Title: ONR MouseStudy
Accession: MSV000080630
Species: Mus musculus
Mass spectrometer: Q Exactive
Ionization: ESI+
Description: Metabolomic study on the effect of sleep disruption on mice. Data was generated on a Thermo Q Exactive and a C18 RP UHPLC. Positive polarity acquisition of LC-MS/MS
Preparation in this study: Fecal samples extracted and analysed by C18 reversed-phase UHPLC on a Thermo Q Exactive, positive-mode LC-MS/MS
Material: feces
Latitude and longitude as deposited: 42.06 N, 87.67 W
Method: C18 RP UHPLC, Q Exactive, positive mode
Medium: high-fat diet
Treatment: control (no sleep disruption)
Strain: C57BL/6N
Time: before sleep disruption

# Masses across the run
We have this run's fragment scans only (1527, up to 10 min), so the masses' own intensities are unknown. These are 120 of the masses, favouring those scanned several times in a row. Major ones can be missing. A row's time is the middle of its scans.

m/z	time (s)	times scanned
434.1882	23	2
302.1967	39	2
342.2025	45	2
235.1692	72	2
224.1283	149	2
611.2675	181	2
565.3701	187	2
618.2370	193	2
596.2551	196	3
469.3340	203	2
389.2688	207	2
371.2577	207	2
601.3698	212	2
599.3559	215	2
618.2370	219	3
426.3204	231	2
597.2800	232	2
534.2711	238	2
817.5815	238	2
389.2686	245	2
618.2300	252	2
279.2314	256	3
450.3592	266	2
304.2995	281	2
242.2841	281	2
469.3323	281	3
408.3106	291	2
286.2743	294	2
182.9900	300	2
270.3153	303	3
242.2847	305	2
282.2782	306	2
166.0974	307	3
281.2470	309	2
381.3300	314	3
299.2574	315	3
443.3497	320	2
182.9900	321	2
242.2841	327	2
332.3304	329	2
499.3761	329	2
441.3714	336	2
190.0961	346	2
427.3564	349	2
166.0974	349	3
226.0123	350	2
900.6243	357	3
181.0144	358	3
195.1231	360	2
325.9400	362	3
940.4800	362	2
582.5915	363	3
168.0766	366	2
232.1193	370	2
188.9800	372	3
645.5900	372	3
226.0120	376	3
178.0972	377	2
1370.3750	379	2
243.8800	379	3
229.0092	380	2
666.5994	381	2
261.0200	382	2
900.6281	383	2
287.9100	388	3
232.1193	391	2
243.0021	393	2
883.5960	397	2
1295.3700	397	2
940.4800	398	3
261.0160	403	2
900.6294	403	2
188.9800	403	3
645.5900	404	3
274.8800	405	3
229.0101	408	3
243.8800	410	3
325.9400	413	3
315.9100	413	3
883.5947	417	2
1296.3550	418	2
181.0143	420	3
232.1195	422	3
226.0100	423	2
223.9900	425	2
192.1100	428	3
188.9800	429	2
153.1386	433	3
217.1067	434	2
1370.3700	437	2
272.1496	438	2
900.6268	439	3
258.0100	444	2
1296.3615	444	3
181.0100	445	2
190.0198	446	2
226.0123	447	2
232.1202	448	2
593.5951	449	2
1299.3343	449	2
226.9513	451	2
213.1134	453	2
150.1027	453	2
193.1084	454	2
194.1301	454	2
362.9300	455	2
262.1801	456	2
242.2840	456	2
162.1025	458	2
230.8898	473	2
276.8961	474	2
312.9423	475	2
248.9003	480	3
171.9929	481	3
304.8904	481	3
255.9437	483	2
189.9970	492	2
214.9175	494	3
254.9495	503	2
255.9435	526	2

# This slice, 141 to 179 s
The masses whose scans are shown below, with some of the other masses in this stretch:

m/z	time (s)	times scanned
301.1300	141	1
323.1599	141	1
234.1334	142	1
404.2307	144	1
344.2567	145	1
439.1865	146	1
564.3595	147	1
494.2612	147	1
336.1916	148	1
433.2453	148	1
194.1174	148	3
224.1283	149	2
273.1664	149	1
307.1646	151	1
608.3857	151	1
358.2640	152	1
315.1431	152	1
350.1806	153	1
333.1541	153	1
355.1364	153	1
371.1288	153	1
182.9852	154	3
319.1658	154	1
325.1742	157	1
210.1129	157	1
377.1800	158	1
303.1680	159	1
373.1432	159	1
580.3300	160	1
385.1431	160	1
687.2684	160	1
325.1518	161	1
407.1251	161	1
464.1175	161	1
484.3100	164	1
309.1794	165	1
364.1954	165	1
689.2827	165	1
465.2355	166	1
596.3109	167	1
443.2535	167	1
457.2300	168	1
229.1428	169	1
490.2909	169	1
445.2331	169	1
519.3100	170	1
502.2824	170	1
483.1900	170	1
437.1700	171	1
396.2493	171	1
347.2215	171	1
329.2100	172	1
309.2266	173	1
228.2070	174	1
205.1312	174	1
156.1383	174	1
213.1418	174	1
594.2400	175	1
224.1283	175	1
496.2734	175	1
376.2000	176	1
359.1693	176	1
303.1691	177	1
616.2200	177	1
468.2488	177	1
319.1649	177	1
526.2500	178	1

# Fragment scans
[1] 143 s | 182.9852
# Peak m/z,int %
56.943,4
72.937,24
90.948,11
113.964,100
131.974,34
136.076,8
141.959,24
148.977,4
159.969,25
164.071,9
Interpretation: Likely inorganic or metal-containing ion.

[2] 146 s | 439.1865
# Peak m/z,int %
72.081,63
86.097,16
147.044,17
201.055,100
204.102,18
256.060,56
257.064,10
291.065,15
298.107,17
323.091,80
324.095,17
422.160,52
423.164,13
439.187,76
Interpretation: Likely formula C24H26N2O6 ([M+H]+, ion C24H27N2O6+).
Annotated peaks:
- 72.081: C4H10N+
- 86.097: C5H12N+
- 147.044: C9H7O2+
- 201.055: C12H9O3+
- 204.102: C12H14NO2+
- 256.060: C14H10NO4+ loss of C10H17NO2
- 291.065: C18H11O4+ loss of C6H16N2O2
- 298.107: C17H16NO4+ loss of C7H11NO2
- 323.091: C19H15O5+ loss of C5H12N2O
- 422.160: C24H24NO6+ loss of NH3
- 439.187: C24H27N2O6+ precursor

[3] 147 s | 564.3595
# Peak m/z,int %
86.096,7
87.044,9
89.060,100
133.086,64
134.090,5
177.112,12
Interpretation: The ion is C24H54NO13+. Likely class: Organooxygen compounds.
Annotated peaks:
- 87.044: C4H7O2+
- 89.060: C4H9O2+
- 133.086: C6H13O3+
- 177.112: C8H17O4+

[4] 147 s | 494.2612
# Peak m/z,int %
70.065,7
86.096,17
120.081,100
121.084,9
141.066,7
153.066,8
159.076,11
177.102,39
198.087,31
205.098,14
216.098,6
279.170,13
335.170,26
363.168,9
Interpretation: Likely formula C23H35N5O7 ([M+H]+, ion C23H36N5O7+). Likely class: Polypeptides.
Annotated peaks:
- 70.065: C4H8N+
- 86.096: C5H12N+
- 120.081: C8H10N+
- 141.066: C6H9N2O2+
- 153.066: C7H9N2O2+
- 159.076: C6H11N2O3+
- 177.102: C10H13N2O+
- 198.087: C8H12N3O3+
- 205.098: C11H13N2O2+
- 216.098: C8H14N3O4+
- 279.170: C15H23N2O3+
- 335.170: C16H23N4O4+ loss of C7H13NO3

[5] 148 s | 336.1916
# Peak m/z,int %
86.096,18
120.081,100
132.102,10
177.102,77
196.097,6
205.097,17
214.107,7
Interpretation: Likely formula C17H25N3O4 ([M+H]+, ion C17H26N3O4+).
Annotated peaks:
- 86.096: C5H12N+
- 120.081: C8H10N+
- 132.102: C6H14NO2+
- 177.102: C10H13N2O+ loss of C7H13NO3
- 196.097: C10H14NO3+ loss of C7H12N2O
- 205.097: C11H13N2O2+ loss of C6H13NO2
- 214.107: C10H16NO4+ loss of C7H10N2
Possible structures for C17H25N3O4 [M+H]+ (probability):
- Gly-Phe-Ile, CCC(C)C(NC(=O)C(Cc1ccccc1)NC(=O)CN)C(=O)O: 0.14
- Gly-Phe-Leu, CC(C)CC(NC(=O)C(Cc1ccccc1)NC(=O)CN)C(=O)O: 0.13
- Phe-Gly-Leu, CC(C)CC(NC(=O)CNC(=O)C(N)Cc1ccccc1)C(=O)O: 0.04
- Phe-Gly-Ile, CCC(C)C(NC(=O)CNC(=O)C(N)Cc1ccccc1)C(=O)O: 0.03
- other: 0.66

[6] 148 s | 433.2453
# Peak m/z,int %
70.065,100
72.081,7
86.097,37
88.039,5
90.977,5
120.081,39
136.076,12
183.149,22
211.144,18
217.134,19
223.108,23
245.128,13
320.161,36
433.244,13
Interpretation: Likely formula C22H32N4O5 ([M+H]+, ion C22H33N4O5+). Likely class: Polypeptides.
Annotated peaks:
- 70.065: C4H8N+
- 72.081: C4H10N+
- 86.097: C5H12N+
- 88.039: C3H6NO2+
- 120.081: C8H10N+
- 136.076: C8H10NO+
- 183.149: C10H19N2O+
- 211.144: C11H19N2O2+
- 217.134: C13H17N2O+
- 223.108: C11H15N2O3+
- 245.128: C14H17N2O2+ loss of C8H16N2O3
- 320.161: C16H22N3O4+ loss of C6H11NO
- 433.244: C22H33N4O5+ precursor
Possible structures for C22H32N4O5 [M+H]+ (probability):
- CCC(C)C(N)C(=O)N1CCCC1C(=O)NC(Cc1ccccc1)C(=O)NCC(=O)O (in silico): 0.13
- CC(C)CC(N)C(=O)N1CCCC1C(=O)NC(Cc1ccccc1)C(=O)NCC(=O)O (in silico): 0.07
- other: 0.80

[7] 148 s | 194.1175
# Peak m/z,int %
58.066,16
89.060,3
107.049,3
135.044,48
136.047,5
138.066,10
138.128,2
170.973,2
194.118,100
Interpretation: Likely formula C11H16NO2 ([M]+, ion C11H16NO2+).
Annotated peaks:
- 58.066: C3H8N+ loss of C8H8O2
- 107.049: C7H7O+ loss of C4H9NO
- 135.044: C8H7O2+ loss of C3H9N
- 138.128: C9H16N+ loss of C2O2
- 194.118: C11H16NO2+ precursor
Possible structures for C11H16NO2 [M]+ (probability):
- (4-carboxyphenyl)methyl-trimethylazanium, C[N+](C)(C)Cc1ccc(C(=O)O)cc1: 0.55
- (3-carboxyphenyl)methyl-trimethylazanium, C[N+](C)(C)Cc1cccc(C(=O)O)c1: 0.06
- other: 0.39

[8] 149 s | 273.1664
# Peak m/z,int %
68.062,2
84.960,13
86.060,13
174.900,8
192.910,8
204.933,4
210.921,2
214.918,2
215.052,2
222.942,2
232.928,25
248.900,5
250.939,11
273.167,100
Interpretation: Likely inorganic or metal-containing ion. This scan alone may not settle the call.

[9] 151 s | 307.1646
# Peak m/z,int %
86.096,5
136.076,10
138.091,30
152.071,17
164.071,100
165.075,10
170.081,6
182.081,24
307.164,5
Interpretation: The ion is C16H23N2O4+.
Annotated peaks:
- 86.096: C5H12N+
- 136.076: C8H10NO+ loss of C8H13NO3
- 138.091: C8H12NO+ loss of C8H11NO3
- 152.071: C8H10NO2+ loss of C8H13NO2
- 164.071: C9H10NO2+ loss of C7H13NO2
- 170.081: C8H12NO3+ loss of C8H11NO
- 182.081: C9H12NO3+ loss of C7H11NO
- 307.164: C16H23N2O4+ precursor

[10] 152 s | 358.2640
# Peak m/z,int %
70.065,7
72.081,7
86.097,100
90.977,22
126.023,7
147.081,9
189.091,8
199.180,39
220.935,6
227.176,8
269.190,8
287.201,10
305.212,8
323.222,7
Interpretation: By mass alone: 86.097 C5H12N+, 72.081 C4H10N+, 70.065 C4H8N+. Often a marker: 86.097 (leucine or isoleucine immonium); isomers are possible.

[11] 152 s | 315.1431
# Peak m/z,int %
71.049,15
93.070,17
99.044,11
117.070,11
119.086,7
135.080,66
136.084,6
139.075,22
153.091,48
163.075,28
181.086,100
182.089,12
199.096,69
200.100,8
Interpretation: The ion is C15H23O7+. Another ion of the same compound would help confirm this.
Annotated peaks:
- 71.049: C4H7O+
- 93.070: C7H9+
- 99.044: C5H7O2+
- 117.070: C9H9+ loss of C6H14O7
- 119.086: C9H11+ loss of C6H12O7
- 135.080: C9H11O+ loss of C6H12O6
- 139.075: C8H11O2+ loss of C7H12O5
- 153.091: C9H13O2+ loss of C6H10O5
- 163.075: C10H11O2+ loss of C5H12O5
- 181.086: C10H13O3+ loss of C5H10O4
- 199.096: C10H15O4+ loss of C5H8O3

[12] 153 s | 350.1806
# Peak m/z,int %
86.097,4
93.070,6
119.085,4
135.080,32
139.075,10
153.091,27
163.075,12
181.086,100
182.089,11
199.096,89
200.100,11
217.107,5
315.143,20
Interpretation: Likely formula C15H24O8 ([M+NH4]+, ion C15H28NO8+).
Annotated peaks:
- 93.070: C7H9+
- 119.085: C9H11+
- 135.080: C9H11O+
- 139.075: C8H11O2+
- 153.091: C9H13O2+ loss of C6H15NO6
- 163.075: C10H11O2+
- 181.086: C10H13O3+
- 199.096: C10H15O4+ loss of C5H13NO4
- 217.107: C10H17O5+ loss of C5H11NO3
- 315.143: C15H23O7+ loss of H2O + NH3

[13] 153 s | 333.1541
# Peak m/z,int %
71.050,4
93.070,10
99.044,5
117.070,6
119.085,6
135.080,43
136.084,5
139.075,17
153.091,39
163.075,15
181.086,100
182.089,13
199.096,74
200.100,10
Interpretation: Elutes with scan 12, and together they fit one molecule, C15H24O8, as [M+NH4]+ there and [M+H]+ here. So this ion is probably C15H25O8+.
Annotated peaks:
- 71.050: C4H7O+
- 93.070: C7H9+
- 99.044: C5H7O2+
- 117.070: C9H9+
- 119.085: C9H11+
- 135.080: C9H11O+ loss of C6H14O7
- 139.075: C8H11O2+ loss of C7H14O6
- 153.091: C9H13O2+ loss of C6H12O6
- 163.075: C10H11O2+
- 181.086: C10H13O3+ loss of C5H12O5
- 199.096: C10H15O4+ loss of C5H10O4

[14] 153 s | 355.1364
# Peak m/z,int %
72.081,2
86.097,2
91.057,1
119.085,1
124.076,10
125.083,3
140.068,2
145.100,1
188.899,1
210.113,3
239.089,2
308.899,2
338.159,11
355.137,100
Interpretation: Elutes with scan 12, and the two masses fit one molecule, C15H24O8, as [M+NH4]+ there and [M+Na]+ here. Going by this scan only: By mass alone: 119.085 C9H11+, 86.097 C5H12N+, 72.081 C4H10N+. Often a marker: 86.097 (leucine or isoleucine immonium); isomers are possible.

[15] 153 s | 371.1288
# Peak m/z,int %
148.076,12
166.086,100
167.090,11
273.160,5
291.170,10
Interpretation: No confident match or formula.

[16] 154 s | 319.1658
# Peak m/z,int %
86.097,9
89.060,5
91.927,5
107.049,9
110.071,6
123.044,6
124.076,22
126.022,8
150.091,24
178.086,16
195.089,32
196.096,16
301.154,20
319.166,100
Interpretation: The ion is C17H23N2O4+.
Annotated peaks:
- 86.097: C5H12N+
- 107.049: C7H7O+
- 123.044: C7H7O2+ loss of C10H16N2O2
- 124.076: C7H10NO+ loss of C10H13NO3
- 150.091: C9H12NO+ loss of C8H11NO3
- 178.086: C10H12NO2+ loss of C7H11NO2
- 195.089: C10H13NO3+•
- 196.096: C10H14NO3+ loss of C7H9NO
- 301.154: C17H21N2O3+ loss of H2O
- 319.166: C17H23N2O4+ precursor

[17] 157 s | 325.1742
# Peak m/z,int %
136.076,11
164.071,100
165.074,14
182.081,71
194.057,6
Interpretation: Best ion formula, uncertain: C16H25N2O5+. The call may need more than this one scan.
Annotated peaks:
- 136.076: C8H10NO+ loss of C8H15NO4
- 164.071: C9H10NO2+ loss of C7H15NO3
- 182.081: C9H12NO3+ loss of C7H13NO2

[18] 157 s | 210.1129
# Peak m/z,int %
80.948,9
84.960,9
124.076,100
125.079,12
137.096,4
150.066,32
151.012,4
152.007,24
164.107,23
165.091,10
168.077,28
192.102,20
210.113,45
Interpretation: The ion is C11H16NO3+.
Annotated peaks:
- 124.076: C7H10NO+ loss of C4H6O2
- 137.096: C9H13O+ loss of C2H3NO2
- 164.107: C10H14NO+ loss of CH2O2
- 165.091: C10H13O2+ loss of CH3NO
- 192.102: C11H14NO2+ loss of H2O
- 210.113: C11H16NO3+ precursor

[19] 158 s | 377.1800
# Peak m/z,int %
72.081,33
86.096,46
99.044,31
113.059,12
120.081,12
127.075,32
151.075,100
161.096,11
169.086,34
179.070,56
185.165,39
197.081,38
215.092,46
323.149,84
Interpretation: Precursor loses 3 H2O to 323.149. By mass alone: 120.081 C8H10N+, 86.096 C5H12N+, 72.081 C4H10N+. Often a marker: 86.096 (leucine or isoleucine immonium); isomers are possible.

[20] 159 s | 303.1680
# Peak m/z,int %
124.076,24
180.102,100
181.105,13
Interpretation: Best ion formula, uncertain: C17H23N2O3+.
Annotated peaks:
- 124.076: C7H10NO+ loss of C10H13NO2
- 180.102: C10H14NO2+ loss of C7H9NO

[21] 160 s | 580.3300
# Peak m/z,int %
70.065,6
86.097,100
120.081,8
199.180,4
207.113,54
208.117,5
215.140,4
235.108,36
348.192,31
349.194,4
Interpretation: Likely formula C28H45N5O8 ([M+H]+, ion C28H46N5O8+).
Annotated peaks:
- 70.065: C4H8N+
- 86.097: C5H12N+
- 120.081: C8H10N+
- 199.180: C11H23N2O+
- 207.113: C11H15N2O2+
- 215.140: C10H19N2O3+
- 235.108: C12H15N2O3+
- 348.192: C18H26N3O4+

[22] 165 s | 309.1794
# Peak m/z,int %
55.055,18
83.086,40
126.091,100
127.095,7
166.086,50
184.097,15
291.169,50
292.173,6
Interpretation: Precursor loses H2O to 291.169. Ranked ion formulas (unconfirmed): C16H25N2O4+, score 0.89. The first would be C16H24N2O4 as [M+H]+. If C16H25N2O4+: assigned ions: 291.169 C16H23N2O3+, 184.097 C9H14NO3+, 166.086 C9H12NO2+, 126.091 C7H12NO+, 83.086 C6H11+, 55.055 C4H7+.

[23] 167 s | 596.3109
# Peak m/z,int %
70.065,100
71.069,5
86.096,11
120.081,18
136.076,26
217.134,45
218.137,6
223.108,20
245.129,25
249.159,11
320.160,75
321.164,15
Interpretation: The ion is C31H42N5O7+. Likely class: Polypeptides.
Annotated peaks:
- 70.065: C4H8N+
- 86.096: C5H12N+
- 120.081: C8H10N+
- 136.076: C8H10NO+
- 217.134: C13H17N2O+
- 223.108: C11H15N2O3+
- 245.129: C14H17N2O2+
- 249.159: C14H21N2O2+
- 320.160: C16H22N3O4+

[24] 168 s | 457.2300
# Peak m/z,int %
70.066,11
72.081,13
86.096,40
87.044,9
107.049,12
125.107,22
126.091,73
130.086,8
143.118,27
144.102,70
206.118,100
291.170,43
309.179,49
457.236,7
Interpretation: Best ion formula, uncertain: C25H33N2O6+.
Annotated peaks:
- 70.066: C4H8N+
- 72.081: C4H10N+
- 86.096: C5H12N+
- 87.044: C4H7O2+
- 107.049: C7H7O+
- 125.107: C7H13N2+
- 126.091: C7H12NO+
- 130.086: C6H12NO2+
- 143.118: C7H15N2O+
- 144.102: C7H14NO2+
- 206.118: C12H16NO2+
- 291.170: C16H23N2O3+ loss of C9H10O3
- 309.179: C16H25N2O4+ loss of C9H8O2
- 457.236: C25H33N2O6+ precursor
Possible structures for C25H32N2O6 [M+H]+ (probability):
- O=C(O)CCCN(CCCNC(=O)CCc1ccc(O)cc1)C(=O)CCc1ccc(O)cc1 (in silico): 0.12
- other: 0.88

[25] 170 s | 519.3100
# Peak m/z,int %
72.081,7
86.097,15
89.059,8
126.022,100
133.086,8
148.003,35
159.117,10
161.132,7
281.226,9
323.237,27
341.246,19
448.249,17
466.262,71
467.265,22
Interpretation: Likely formula C25H43NO7S ([M+NH4]+, ion C25H47N2O7S+). Likely class: Steroids and steroid derivatives.
Annotated peaks:
- 72.081: C4H10N+
- 86.097: C5H12N+
- 126.022: C2H8NO3S+
- 159.117: C12H15+
- 161.132: C12H17+
- 281.226: C21H29+
- 466.262: C25H40NO5S+ loss of 2 H2O + NH3
Possible structures for C25H43NO7S [M+NH4]+ (probability):
- CC(CC(=O)NCCS(=O)(=O)O)C1CCC2C3C(O)C(O)C4CC(O)CCC4(C)C3CCC12C (in silico): 0.16
- CC(CC(=O)NCCS(=O)(=O)O)C1CCC2C3C(O)CC4CC(O)CCC4(C)C3CC(O)C12C: 0.13
- other: 0.71

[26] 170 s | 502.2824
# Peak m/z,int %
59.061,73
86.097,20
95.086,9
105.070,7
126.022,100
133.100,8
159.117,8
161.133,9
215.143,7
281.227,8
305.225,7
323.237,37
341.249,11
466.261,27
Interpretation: Appears at about the same time as scan 25, and together they fit one molecule, C25H43NO7S, as [M+NH4]+ there and [M+H]+ here. So this ion is probably C25H44NO7S+.
Annotated peaks:
- 86.097: C5H12N+
- 95.086: C7H11+
- 105.070: C8H9+
- 126.022: C2H8NO3S+
- 133.100: C10H13+
- 159.117: C12H15+
- 161.133: C12H17+
- 215.143: C15H19O+
- 305.225: C23H29+
- 323.237: C23H31O+
- 466.261: C25H40NO5S+ loss of 2 H2O
Possible structures for C25H43NO7S [M+H]+ (probability):
- CC(CC(=O)NCCS(=O)(=O)O)C1CCC2C3C(O)C(O)C4CC(O)CCC4(C)C3CCC12C (in silico): 0.12
- other: 0.88

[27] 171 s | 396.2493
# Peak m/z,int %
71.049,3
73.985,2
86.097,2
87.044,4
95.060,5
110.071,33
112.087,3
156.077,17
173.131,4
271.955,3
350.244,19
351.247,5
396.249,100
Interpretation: Likely formula C20H33N3O5 ([M+H]+, ion C20H34N3O5+). Likely class: Carboxylic acids and derivatives.
Annotated peaks:
- 71.049: C4H7O+
- 86.097: C5H12N+
- 87.044: C4H7O2+
- 95.060: C5H7N2+
- 110.071: C5H8N3+
- 112.087: C5H10N3+
- 156.077: C6H10N3O2+
- 350.244: C19H32N3O3+ loss of CH2O2
- 396.249: C20H34N3O5+ precursor
Possible structures for C20H33N3O5 [M+H]+ (probability):
- O=C(O)CCCCCCCCCCCCC(=O)NC(Cc1cnc[nH]1)C(=O)O (in silico): 0.20
- other: 0.80

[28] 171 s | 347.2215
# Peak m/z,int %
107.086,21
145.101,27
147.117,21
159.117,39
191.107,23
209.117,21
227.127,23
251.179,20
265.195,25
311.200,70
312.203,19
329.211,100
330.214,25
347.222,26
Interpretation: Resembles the [M+H]+ spectrum of Digitoxigenin (CC12CCC(O)CC1CCC1C2CCC2(C)C(C3=CC(=O)OC3)CCC12O, m/z 375.2530); the precursor differs by -C2H4. Formula C21H30O4, [M+H]+. The formula is firmer than the structure.
Annotated peaks:
- 107.086: C8H11+
- 145.101: C11H13+
- 147.117: C11H15+
- 159.117: C12H15+ loss of C9H16O4
- 251.179: C19H23+
- 265.195: C20H25+
- 311.200: C21H27O2+ loss of 2 H2O
- 329.211: C21H29O3+ loss of H2O
- 347.222: C21H31O4+ precursor

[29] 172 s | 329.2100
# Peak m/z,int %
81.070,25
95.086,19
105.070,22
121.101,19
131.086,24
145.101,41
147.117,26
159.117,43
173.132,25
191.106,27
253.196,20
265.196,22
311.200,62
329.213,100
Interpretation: Elutes with scan 28, and together they fit one molecule, C21H30O4, as [M+H]+ there and [M+H-H2O]+ here. So this ion is probably C21H29O3+.
Annotated peaks:
- 81.070: C6H9+
- 95.086: C7H11+
- 105.070: C8H9+
- 121.101: C9H13+
- 131.086: C10H11+ loss of C11H18O3
- 145.101: C11H13+ loss of C10H16O3
- 147.117: C11H15+ loss of C10H14O3
- 159.117: C12H15+ loss of C9H14O3
- 173.132: C13H17+ loss of C8H12O3
- 191.106: C12H15O2+ loss of C9H14O
- 253.196: C19H25+ loss of C2H4O3
- 265.196: C20H25+ loss of CH2O2 + H2O
- 311.200: C21H27O2+ loss of H2O
- 329.213: C21H29O3+ precursor

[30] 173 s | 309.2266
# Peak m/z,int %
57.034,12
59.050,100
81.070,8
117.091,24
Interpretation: Likely formula C15H32O6 ([M+H]+, ion C15H33O6+). Likely class: Organooxygen compounds.
Annotated peaks:
- 57.034: C3H5O+
- 59.050: C3H7O+
- 81.070: C6H9+
- 117.091: C6H13O2+ loss of C9H20O4
Possible structures for C15H32O6 [M+H]+ (probability):
- PPG (5), CC(O)COC(C)COC(C)COC(C)COC(C)CO: 0.28
- CC(O)COCC(C)OC(C)COCC(C)OC(C)CO: 0.08
- CC(O)COC(C)COCC(C)OCC(C)OCC(C)O: 0.04
- OCCCOCCCOCCCOCCCOCCCO: 0.03
- other: 0.57

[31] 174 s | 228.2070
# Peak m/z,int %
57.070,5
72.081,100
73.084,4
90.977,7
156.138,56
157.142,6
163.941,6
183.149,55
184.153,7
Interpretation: The ion is C12H26N3O+.
Annotated peaks:
- 57.070: C4H9+ loss of C8H17N3O
- 72.081: C4H10N+ loss of C8H16N2O
- 156.138: C9H18NO+ loss of C3H8N2
- 183.149: C10H19N2O+ loss of C2H7N

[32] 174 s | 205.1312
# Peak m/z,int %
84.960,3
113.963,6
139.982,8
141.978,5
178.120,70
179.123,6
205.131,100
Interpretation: The ion is C10H18N2NaO+.
Annotated peaks:
- 178.120: C9H17NNaO+ loss of HCN
- 205.131: C10H18N2NaO+ precursor

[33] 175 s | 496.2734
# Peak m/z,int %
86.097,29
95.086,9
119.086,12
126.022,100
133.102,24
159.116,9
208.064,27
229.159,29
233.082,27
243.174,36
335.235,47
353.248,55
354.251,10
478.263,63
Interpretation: The ion is C26H42NO6S+. Likely class: Steroids and steroid derivatives.
Annotated peaks:
- 86.097: C5H12N+
- 95.086: C7H11+
- 119.086: C9H11+
- 126.022: C2H8NO3S+
- 133.102: C10H13+
- 208.064: C7H14NO4S+
- 229.159: C16H21O+
- 233.082: C13H13O4+
- 243.174: C17H23O+
- 335.235: C24H31O+
- 353.248: C24H33O2+
- 478.263: C26H40NO5S+ loss of H2O

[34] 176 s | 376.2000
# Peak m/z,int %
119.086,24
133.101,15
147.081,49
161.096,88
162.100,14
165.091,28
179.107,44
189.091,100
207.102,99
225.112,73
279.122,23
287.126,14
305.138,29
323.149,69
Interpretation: Likely formula C17H26O8 ([M+NH4]+, ion C17H30NO8+).
Annotated peaks:
- 119.086: C9H11+
- 133.101: C10H13+
- 147.081: C10H11O+
- 161.096: C11H13O+
- 165.091: C10H13O2+
- 179.107: C11H15O2+ loss of C6H15NO6
- 189.091: C12H13O2+
- 225.112: C12H17O4+ loss of C5H13NO4
- 279.122: C15H19O5+
- 287.126: C17H19O4+
- 305.138: C17H21O5+
- 323.149: C17H23O6+ loss of 2 H2O + NH3

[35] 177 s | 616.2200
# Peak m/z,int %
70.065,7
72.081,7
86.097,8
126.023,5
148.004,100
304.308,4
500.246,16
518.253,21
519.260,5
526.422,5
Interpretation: Likely formula C26H43NO10S2 ([M+Na]+, ion C26H43NNaO10S2+). Likely class: Steroids and steroid derivatives.
Annotated peaks:
- 70.065: C4H8N+
- 72.081: C4H10N+
- 86.097: C5H12N+
- 126.023: C2H8NO3S+
- 518.253: C26H41NNaO6S+ loss of H2O4S
Possible structures for C26H43NO10S2 [M+Na]+ (probability):
- CC(CCC(=O)NCCS(=O)(=O)O)C1CCC2C3C(=O)CC4CC(OS(=O)(=O)O)CCC4(C)C3CC(O)C12C (in silico): 0.13
- other: 0.87

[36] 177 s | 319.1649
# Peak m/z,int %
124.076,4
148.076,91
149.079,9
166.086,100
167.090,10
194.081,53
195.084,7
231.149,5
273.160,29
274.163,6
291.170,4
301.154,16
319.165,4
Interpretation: Likely formula C17H22N2O4 ([M+H]+, ion C17H23N2O4+).
Annotated peaks:
- 124.076: C7H10NO+ loss of C10H13NO3
- 148.076: C9H10NO+ loss of C8H13NO3
- 166.086: C9H12NO2+ loss of C8H11NO2
- 194.081: C10H12NO3+ loss of C7H11NO
- 231.149: C14H19N2O+ loss of C3H4O3
- 273.160: C16H21N2O2+ loss of CH2O2
- 291.170: C16H23N2O3+ loss of CO
- 301.154: C17H21N2O3+ loss of H2O
- 319.165: C17H23N2O4+ precursor

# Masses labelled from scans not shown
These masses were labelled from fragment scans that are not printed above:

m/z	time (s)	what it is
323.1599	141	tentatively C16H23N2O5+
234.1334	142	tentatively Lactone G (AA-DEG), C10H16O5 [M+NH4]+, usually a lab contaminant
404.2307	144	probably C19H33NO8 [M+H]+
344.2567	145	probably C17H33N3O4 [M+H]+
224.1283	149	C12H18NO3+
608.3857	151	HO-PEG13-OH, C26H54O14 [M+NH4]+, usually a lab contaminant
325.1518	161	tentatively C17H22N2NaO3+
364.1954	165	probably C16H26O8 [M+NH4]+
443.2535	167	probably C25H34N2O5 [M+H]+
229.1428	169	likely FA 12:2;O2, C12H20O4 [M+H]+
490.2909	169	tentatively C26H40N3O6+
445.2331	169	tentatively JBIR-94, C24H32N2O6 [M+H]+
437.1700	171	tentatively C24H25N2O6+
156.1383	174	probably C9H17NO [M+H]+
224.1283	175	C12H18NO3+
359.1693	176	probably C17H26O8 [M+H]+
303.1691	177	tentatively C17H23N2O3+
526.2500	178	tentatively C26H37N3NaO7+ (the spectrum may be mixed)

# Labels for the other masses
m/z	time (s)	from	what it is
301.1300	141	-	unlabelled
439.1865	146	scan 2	probably C24H26N2O6 [M+H]+
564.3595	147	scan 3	C24H54NO13+
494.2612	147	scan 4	probably C23H35N5O7 [M+H]+
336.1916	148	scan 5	probably C17H25N3O4 [M+H]+
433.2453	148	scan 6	probably C22H32N4O5 [M+H]+
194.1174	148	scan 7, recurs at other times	probably C11H16NO2 [M]+ (perhaps background, or a peak's tail)
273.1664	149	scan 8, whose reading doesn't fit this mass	unlabelled
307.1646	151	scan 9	C16H23N2O4+
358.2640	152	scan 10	unlabelled
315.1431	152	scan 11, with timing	probably [M+H-H2O]+ of the molecule that gives 333.1541 (C15H24O8)
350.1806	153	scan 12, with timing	probably [M+NH4]+ of the molecule that gives 333.1541 (C15H24O8)
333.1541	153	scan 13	probably C15H24O8 [M+H]+
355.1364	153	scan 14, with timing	probably [M+Na]+ of the molecule that gives 333.1541 (C15H24O8)
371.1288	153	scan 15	unlabelled
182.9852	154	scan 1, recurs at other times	probably an inorganic or metal-containing ion (perhaps background, or a peak's tail)
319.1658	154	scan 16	C17H23N2O4+
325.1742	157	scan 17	tentatively C16H25N2O5+
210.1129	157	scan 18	C11H16NO3+
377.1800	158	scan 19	unlabelled
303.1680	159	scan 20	tentatively C17H23N2O3+
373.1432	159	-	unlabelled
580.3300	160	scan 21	probably C28H45N5O8 [M+H]+
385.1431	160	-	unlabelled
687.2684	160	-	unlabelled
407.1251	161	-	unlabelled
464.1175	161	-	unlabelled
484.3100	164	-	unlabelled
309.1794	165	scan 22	unlabelled
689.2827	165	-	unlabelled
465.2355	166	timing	probably [M+Na]+ of the molecule that gives 443.2535 (C25H34N2O5)
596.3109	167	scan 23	C31H42N5O7+
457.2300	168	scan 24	tentatively C25H33N2O6+
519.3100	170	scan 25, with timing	probably [M+NH4]+ of the molecule that gives 502.2824 (C25H43NO7S)
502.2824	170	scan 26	probably C25H43NO7S [M+H]+
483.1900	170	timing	probably [M+K]+ of the molecule that gives 445.2331 (tentatively JBIR-94)
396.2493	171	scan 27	probably C20H33N3O5 [M+H]+
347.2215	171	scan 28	probably C21H30O4 [M+H]+
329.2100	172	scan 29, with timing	probably [M+H-H2O]+ of the molecule that gives 347.2215 (C21H30O4)
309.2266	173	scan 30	probably C15H32O6 [M+H]+
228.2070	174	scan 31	C12H26N3O+
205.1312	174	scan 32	C10H18N2NaO+
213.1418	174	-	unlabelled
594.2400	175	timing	probably [M+H]+ of the molecule that gives 616.2200 (C26H43NO10S2)
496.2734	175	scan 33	C26H42NO6S+
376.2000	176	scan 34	probably C17H26O8 [M+NH4]+
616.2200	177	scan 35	probably C26H43NO10S2 [M+Na]+
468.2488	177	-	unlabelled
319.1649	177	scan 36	probably C17H22N2O4 [M+H]+

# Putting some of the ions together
- At 153 s, 4 masses probably come from one molecule, C15H24O8: 333.1541 [M+H]+, 355.1364 [M+Na]+, 350.1806 [M+NH4]+ and 315.1431 [M+H-H2O]+.
- At 167 s, 2 masses probably come from one molecule, C25H34N2O5: 443.2535 [M+H]+ and 465.2355 [M+Na]+.
- At 169 s, 2 masses probably come from one molecule, tentatively JBIR-94 (C24H32N2O6): 445.2331 [M+H]+ and 483.1900 [M+K]+.
- At 170 s, 2 masses probably come from one molecule, C25H43NO7S: 502.2824 [M+H]+ and 519.3100 [M+NH4]+.
- At 171 s, 2 masses probably come from one molecule, C21H30O4: 347.2215 [M+H]+ and 329.2100 [M+H-H2O]+.
- At 177 s, 2 masses probably come from one molecule, C26H43NO10S2: 616.2200 [M+Na]+ and 594.2400 [M+H]+.